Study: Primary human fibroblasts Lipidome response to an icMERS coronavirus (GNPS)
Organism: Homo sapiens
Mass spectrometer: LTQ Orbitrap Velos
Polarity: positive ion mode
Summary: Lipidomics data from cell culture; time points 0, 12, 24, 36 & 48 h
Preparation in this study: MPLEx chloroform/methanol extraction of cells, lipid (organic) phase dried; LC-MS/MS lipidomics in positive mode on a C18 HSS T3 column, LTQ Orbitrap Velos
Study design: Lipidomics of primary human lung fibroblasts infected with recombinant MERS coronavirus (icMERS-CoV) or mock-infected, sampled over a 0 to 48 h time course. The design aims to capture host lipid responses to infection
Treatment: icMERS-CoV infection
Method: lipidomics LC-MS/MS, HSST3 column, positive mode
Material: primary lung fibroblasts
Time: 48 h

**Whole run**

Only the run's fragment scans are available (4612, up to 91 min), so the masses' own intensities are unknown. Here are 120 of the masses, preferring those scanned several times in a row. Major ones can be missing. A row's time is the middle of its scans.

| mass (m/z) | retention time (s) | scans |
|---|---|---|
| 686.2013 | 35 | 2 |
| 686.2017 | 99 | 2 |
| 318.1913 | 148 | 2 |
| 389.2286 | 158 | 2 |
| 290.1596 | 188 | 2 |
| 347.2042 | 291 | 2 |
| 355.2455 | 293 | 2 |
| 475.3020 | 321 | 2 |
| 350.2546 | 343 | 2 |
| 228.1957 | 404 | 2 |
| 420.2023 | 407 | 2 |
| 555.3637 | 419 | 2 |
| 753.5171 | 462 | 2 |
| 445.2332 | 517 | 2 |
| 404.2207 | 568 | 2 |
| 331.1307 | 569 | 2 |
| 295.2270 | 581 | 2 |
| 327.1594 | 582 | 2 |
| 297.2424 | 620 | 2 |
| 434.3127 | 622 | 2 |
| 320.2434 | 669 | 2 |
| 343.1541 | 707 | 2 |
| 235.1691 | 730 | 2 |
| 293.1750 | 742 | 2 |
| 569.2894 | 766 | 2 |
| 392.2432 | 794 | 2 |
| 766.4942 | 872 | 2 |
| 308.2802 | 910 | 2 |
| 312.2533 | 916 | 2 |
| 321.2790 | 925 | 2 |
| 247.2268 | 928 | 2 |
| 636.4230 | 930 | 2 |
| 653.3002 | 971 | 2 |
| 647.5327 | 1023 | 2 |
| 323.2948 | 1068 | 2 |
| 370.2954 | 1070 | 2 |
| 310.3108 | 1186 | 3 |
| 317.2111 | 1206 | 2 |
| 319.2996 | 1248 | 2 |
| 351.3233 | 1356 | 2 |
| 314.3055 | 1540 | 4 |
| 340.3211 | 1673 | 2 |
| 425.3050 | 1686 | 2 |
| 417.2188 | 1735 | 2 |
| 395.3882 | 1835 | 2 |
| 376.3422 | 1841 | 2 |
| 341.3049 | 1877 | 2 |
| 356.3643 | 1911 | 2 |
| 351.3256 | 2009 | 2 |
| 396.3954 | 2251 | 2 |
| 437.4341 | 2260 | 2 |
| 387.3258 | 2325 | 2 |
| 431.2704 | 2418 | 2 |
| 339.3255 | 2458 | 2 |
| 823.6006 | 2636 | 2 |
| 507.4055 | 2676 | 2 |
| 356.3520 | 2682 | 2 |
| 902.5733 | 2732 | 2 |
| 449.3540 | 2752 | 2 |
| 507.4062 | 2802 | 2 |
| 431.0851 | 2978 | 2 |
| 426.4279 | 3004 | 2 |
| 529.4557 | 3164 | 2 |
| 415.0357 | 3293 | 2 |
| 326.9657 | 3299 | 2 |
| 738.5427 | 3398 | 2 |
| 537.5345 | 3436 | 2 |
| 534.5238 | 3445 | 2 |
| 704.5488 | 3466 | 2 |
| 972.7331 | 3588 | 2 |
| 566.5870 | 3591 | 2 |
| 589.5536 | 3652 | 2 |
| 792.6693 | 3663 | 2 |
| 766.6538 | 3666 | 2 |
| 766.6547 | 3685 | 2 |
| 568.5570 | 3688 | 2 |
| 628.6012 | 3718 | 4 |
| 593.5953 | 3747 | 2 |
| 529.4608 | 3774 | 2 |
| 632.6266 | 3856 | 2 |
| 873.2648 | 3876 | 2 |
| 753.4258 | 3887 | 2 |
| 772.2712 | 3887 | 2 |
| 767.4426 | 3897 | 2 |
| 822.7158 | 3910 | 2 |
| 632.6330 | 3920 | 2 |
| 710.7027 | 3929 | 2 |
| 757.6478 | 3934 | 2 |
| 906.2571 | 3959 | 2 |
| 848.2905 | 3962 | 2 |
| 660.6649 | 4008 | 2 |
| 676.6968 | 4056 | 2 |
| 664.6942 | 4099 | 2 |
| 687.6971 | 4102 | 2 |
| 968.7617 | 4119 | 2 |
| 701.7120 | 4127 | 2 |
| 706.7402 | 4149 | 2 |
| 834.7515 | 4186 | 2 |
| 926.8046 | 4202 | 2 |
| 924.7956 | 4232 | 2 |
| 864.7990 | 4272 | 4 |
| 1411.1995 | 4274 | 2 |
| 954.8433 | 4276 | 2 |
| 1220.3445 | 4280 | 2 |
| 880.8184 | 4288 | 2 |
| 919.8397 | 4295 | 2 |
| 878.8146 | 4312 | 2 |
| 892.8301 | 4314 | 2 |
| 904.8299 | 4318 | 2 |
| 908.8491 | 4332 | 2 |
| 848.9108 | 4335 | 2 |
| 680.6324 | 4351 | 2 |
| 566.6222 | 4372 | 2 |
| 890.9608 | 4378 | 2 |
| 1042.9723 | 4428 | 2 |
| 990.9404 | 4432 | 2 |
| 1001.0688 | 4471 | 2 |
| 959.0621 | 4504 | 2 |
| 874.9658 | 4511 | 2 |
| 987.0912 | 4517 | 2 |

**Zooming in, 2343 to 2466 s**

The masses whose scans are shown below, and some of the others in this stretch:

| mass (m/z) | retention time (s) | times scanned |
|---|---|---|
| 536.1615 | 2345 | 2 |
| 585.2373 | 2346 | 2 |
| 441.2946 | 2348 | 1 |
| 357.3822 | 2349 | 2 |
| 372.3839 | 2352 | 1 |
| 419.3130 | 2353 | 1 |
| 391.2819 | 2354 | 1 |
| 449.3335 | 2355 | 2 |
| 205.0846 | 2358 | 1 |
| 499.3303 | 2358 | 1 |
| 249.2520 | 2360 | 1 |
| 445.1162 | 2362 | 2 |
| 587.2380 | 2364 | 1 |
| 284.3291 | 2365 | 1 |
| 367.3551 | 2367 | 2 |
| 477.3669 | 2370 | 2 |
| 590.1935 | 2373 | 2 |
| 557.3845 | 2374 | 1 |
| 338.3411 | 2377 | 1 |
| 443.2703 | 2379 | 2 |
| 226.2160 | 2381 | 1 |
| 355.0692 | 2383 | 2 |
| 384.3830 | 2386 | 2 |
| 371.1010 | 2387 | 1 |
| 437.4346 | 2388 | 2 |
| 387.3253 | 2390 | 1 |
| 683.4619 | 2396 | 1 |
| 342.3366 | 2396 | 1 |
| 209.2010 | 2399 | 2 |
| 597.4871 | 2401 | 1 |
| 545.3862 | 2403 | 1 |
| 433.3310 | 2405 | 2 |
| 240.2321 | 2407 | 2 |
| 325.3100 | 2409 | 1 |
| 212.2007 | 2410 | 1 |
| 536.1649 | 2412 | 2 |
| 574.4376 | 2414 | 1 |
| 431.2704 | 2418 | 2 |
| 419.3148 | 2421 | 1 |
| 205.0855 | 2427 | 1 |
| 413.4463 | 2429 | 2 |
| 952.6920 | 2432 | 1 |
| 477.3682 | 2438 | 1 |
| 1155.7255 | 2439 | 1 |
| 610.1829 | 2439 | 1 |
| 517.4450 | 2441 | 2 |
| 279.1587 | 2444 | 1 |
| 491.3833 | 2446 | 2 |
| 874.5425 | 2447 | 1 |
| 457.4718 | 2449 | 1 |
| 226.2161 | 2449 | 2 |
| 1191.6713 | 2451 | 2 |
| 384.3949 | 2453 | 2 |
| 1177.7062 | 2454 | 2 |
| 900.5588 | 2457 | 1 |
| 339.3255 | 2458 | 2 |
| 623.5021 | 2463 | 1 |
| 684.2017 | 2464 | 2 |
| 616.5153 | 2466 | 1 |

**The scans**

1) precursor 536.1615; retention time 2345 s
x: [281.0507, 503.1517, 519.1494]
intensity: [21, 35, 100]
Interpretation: Reads as siloxane background ion. A better scan would help confirm this.

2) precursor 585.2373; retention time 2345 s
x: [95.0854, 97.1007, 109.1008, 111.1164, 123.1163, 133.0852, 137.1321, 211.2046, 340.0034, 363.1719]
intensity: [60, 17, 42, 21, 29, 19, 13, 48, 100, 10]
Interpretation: Low-mass fragments fit 123.1163 C9H15+, 111.1164 C8H15+, 109.1008 C8H13+, 97.1007 C7H13+, 95.0854 C7H11+.

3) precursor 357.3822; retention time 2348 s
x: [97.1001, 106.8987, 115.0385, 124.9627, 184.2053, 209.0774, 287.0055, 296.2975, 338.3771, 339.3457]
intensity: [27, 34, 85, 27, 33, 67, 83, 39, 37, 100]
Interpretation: Low-mass fragments fit 115.0385 C5H7O3+, 97.1001 C7H13+.

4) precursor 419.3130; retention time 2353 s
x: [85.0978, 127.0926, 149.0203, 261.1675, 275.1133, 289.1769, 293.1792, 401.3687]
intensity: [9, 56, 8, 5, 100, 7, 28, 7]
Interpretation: Tentative composition C26H43O4+. A better scan would help confirm this. Much of the strong signal is not assigned to this ion.

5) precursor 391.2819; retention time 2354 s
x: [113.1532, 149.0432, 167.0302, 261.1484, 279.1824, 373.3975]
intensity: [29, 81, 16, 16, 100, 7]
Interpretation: Reads as siloxane background ion.

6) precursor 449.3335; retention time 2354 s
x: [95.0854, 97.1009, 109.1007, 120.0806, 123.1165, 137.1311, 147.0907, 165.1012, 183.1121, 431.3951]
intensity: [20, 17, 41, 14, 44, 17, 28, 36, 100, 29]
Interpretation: Low-mass fragments fit 123.1165 C9H15+, 120.0806 C8H10N+, 109.1007 C8H13+, 97.1009 C7H13+, 95.0854 C7H11+.

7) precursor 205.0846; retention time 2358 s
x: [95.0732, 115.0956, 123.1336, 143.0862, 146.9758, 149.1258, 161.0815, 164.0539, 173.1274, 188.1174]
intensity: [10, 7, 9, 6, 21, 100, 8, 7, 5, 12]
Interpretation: Tentative composition C12H13O3+. A better scan would help confirm this. Much of the strong signal is not assigned to this ion.

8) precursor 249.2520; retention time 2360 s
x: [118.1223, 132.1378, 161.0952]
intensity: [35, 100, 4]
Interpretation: Low-mass fragments fit 132.1378 C7H18NO+, 118.1223 C6H16NO+.

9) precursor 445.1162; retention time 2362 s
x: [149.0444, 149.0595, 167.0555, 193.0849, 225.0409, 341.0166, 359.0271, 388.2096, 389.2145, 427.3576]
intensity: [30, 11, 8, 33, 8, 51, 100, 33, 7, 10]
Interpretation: Reads as siloxane background ion.

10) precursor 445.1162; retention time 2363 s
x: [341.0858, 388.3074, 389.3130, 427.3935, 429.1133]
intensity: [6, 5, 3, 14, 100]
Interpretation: Reads as siloxane background ion. A better scan would help confirm this.

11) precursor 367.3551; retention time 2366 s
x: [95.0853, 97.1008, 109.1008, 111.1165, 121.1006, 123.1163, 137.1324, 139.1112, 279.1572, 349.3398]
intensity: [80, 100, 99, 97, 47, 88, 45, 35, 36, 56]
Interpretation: Tentative composition C24H47O2+.

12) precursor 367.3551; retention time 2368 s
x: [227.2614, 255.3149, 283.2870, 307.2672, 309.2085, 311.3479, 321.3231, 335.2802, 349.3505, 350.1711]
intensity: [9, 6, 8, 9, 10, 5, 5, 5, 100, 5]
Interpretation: Tentative composition C24H47O2+. Much of the strong signal is not assigned to this ion.

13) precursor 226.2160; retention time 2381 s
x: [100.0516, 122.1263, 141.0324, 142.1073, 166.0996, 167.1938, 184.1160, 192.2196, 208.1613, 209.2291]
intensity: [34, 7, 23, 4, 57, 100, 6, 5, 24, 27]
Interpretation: Tentative composition C14H28NO+. A better scan would help confirm this. Much of the strong signal is not assigned to this ion.

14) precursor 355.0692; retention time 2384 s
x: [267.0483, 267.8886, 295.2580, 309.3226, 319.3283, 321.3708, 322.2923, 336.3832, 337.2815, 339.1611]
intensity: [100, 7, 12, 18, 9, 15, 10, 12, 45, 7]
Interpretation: Reads as siloxane background ion. A better scan would help confirm this.

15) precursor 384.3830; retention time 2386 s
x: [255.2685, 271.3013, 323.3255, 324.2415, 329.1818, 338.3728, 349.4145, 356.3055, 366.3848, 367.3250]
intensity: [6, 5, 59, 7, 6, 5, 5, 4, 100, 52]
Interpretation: Tentative composition C24H50NO2+. Much of the strong signal is not assigned to this ion.

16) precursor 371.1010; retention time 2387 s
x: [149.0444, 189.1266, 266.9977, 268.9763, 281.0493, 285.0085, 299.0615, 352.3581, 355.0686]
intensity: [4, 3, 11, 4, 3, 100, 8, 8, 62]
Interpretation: Reads as siloxane background ion. A better scan would help confirm this.

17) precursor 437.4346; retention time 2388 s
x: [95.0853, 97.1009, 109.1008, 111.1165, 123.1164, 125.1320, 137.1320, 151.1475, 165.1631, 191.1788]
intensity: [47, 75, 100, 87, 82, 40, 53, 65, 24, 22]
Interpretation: Ion C29H57O2+, likely [M+H]+ of C29H56O2; structure open.

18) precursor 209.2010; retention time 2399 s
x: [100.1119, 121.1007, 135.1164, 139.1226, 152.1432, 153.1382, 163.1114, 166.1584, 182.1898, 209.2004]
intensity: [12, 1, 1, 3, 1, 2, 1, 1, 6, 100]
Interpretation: Mass differences fit HCN to 182.1898, C4H8 to 153.1382. Ion C13H25N2+, likely [M+H]+ of C13H24N2; structure open.

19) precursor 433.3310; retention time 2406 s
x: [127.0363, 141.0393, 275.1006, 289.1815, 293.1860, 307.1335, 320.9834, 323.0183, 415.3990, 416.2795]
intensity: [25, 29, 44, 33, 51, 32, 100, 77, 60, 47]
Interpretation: Tentative composition C27H45O4+. Much of the strong signal is not assigned to this ion.

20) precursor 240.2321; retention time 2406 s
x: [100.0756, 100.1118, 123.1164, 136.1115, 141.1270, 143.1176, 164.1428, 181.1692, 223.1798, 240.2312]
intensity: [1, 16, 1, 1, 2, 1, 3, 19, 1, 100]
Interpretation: Tentative composition C15H30NO+.

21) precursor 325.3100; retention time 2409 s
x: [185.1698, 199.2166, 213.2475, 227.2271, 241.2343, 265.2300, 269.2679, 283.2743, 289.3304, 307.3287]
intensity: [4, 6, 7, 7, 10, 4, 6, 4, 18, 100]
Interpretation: Tentative composition C21H41O2+. A better scan would help confirm this. Much of the strong signal is not assigned to this ion.

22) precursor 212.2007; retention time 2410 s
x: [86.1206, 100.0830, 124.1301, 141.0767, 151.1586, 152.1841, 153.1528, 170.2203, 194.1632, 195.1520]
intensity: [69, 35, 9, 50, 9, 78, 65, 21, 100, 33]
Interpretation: Tentative composition C13H26NO+. Much of the strong signal is not assigned to this ion.

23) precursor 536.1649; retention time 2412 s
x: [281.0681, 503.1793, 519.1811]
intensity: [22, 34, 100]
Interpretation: Reads as siloxane background ion. A better scan would help confirm this.

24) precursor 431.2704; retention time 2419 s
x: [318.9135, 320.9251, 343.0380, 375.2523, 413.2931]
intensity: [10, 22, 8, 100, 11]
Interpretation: Tentative composition C28H35N2O2+. A better scan would help confirm this.

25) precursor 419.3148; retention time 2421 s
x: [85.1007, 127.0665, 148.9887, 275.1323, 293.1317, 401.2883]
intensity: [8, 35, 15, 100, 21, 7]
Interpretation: Composition C26H43O4+; not identified further. A better scan would help confirm this. Much of the strong signal is not assigned to this ion.

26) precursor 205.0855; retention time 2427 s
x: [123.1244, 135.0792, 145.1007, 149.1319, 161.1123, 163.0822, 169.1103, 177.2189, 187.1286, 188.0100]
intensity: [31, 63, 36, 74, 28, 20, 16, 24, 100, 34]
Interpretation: Composition C12H13O3+; not identified further. A better scan would help confirm this. Much of the strong signal is not assigned to this ion.

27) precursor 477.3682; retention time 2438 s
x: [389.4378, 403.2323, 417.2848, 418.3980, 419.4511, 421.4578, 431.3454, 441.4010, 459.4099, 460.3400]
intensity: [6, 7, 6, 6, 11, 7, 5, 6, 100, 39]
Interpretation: Mass differences fit NH3 to 460.3400. Tentative composition C28H49N2O4+.

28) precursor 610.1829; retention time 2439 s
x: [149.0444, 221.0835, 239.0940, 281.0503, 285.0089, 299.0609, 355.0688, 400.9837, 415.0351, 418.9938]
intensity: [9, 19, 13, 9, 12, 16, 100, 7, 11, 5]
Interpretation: Reads as siloxane background ion.

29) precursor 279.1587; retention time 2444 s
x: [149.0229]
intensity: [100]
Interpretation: Tentatively Dibutyl phthalate, CCCCOC(=O)c1ccccc1C(=O)OCCCC or a related isomer (C16H22O4, [M+H]+).

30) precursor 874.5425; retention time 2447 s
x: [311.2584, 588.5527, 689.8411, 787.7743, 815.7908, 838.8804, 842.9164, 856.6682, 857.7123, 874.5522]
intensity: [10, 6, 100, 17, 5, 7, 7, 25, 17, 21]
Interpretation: Tentative composition C45H81NO13P+. Much of the strong signal is not assigned to this ion.

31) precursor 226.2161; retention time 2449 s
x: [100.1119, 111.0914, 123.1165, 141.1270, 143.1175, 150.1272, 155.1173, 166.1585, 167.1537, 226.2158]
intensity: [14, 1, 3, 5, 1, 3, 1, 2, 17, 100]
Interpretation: Tentative composition C14H28NO+. A better scan would help confirm this.

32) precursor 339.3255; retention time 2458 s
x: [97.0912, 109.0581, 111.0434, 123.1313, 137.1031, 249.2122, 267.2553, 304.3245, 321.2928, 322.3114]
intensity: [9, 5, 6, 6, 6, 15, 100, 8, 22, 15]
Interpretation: Tentative composition C22H43O2+. Much of the strong signal is not assigned to this ion.

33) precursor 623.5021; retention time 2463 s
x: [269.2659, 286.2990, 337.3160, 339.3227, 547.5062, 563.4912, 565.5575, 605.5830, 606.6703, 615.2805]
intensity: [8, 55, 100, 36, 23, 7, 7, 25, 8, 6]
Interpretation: Tentative composition C41H67O4+. A better scan would help confirm this. Much of the strong signal is not assigned to this ion.

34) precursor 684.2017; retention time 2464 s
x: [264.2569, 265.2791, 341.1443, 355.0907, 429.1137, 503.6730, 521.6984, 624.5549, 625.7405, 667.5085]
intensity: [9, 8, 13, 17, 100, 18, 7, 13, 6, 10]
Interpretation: Reads as siloxane background ion. A better scan would help confirm this.

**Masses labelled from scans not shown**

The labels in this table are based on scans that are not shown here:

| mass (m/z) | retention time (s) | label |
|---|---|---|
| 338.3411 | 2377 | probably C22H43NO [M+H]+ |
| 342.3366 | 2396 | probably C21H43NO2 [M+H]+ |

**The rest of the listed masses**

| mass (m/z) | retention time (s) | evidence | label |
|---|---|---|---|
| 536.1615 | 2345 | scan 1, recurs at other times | probably a siloxane background ion (perhaps background, or a peak's tail) |
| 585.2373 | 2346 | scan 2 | unassigned |
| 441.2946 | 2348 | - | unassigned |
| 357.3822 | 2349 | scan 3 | unassigned |
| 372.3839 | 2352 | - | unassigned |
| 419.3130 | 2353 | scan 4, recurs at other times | tentatively C26H43O4+ (the spectrum may be mixed) (perhaps background, or a peak's tail) |
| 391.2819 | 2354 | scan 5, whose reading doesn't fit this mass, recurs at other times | unassigned (perhaps background, or a peak's tail) |
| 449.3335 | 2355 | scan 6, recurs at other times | unassigned (perhaps background, or a peak's tail) |
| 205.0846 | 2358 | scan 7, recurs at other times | tentatively C12H13O3+ (the spectrum may be mixed) (perhaps background, or a peak's tail) |
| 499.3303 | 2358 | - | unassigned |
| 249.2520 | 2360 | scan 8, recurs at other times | unassigned (perhaps background, or a peak's tail) |
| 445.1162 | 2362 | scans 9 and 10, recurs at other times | probably a siloxane background ion (perhaps background, or a peak's tail) |
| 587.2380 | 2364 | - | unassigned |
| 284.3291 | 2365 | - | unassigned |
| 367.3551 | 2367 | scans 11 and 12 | tentatively C24H47O2+ |
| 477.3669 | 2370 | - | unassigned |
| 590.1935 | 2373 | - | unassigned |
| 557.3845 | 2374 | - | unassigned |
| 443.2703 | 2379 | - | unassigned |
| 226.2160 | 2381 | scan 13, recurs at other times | tentatively C14H28NO+ (the spectrum may be mixed) (perhaps background, or a peak's tail) |
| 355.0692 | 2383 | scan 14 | probably a siloxane background ion |
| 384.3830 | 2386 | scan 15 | tentatively C24H50NO2+ (the spectrum may be mixed) |
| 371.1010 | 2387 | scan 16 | probably a siloxane background ion |
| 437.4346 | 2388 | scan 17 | probably C29H56O2 [M+H]+ |
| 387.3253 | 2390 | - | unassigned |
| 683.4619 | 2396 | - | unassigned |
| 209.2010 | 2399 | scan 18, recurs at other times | probably C13H24N2 [M+H]+ (perhaps background, or a peak's tail) |
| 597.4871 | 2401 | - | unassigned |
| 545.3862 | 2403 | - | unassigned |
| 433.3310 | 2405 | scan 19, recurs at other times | tentatively C27H45O4+ (the spectrum may be mixed) (perhaps background, or a peak's tail) |
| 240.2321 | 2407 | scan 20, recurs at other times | tentatively C15H30NO+ (perhaps background, or a peak's tail) |
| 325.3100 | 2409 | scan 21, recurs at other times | tentatively C21H41O2+ (the spectrum may be mixed) (perhaps background, or a peak's tail) |
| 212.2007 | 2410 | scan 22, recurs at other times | tentatively C13H26NO+ (the spectrum may be mixed) (perhaps background, or a peak's tail) |
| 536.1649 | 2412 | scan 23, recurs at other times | probably a siloxane background ion (perhaps background, or a peak's tail) |
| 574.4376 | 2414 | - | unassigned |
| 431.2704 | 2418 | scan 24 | tentatively C28H35N2O2+ |
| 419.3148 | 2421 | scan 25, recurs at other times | probably C26H43O4+ (the spectrum may be mixed) (perhaps background, or a peak's tail) |
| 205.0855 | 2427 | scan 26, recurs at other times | probably C12H13O3+ (the spectrum may be mixed) (perhaps background, or a peak's tail) |
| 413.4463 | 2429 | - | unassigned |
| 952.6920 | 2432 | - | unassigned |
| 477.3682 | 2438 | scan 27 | tentatively C28H49N2O4+ |
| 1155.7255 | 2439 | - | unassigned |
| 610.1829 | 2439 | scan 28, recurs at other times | probably a siloxane background ion (perhaps background, or a peak's tail) |
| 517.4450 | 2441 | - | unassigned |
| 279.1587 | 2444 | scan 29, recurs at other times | tentatively Dibutyl phthalate or an isomer, C16H22O4 [M+H]+, usually a lab contaminant (perhaps background, or a peak's tail) |
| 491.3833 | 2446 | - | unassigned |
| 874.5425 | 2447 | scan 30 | tentatively C45H81NO13P+ (the spectrum may be mixed) |
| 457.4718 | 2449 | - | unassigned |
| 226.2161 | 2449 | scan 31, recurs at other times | tentatively C14H28NO+ (perhaps background, or a peak's tail) |
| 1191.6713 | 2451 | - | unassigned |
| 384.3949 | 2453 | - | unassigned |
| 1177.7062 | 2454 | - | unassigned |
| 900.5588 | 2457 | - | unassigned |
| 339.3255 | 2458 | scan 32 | tentatively C22H43O2+ (the spectrum may be mixed) |
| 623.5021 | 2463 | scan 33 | tentatively C41H67O4+ (the spectrum may be mixed) |
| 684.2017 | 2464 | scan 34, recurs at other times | probably a siloxane background ion (perhaps background, or a peak's tail) |
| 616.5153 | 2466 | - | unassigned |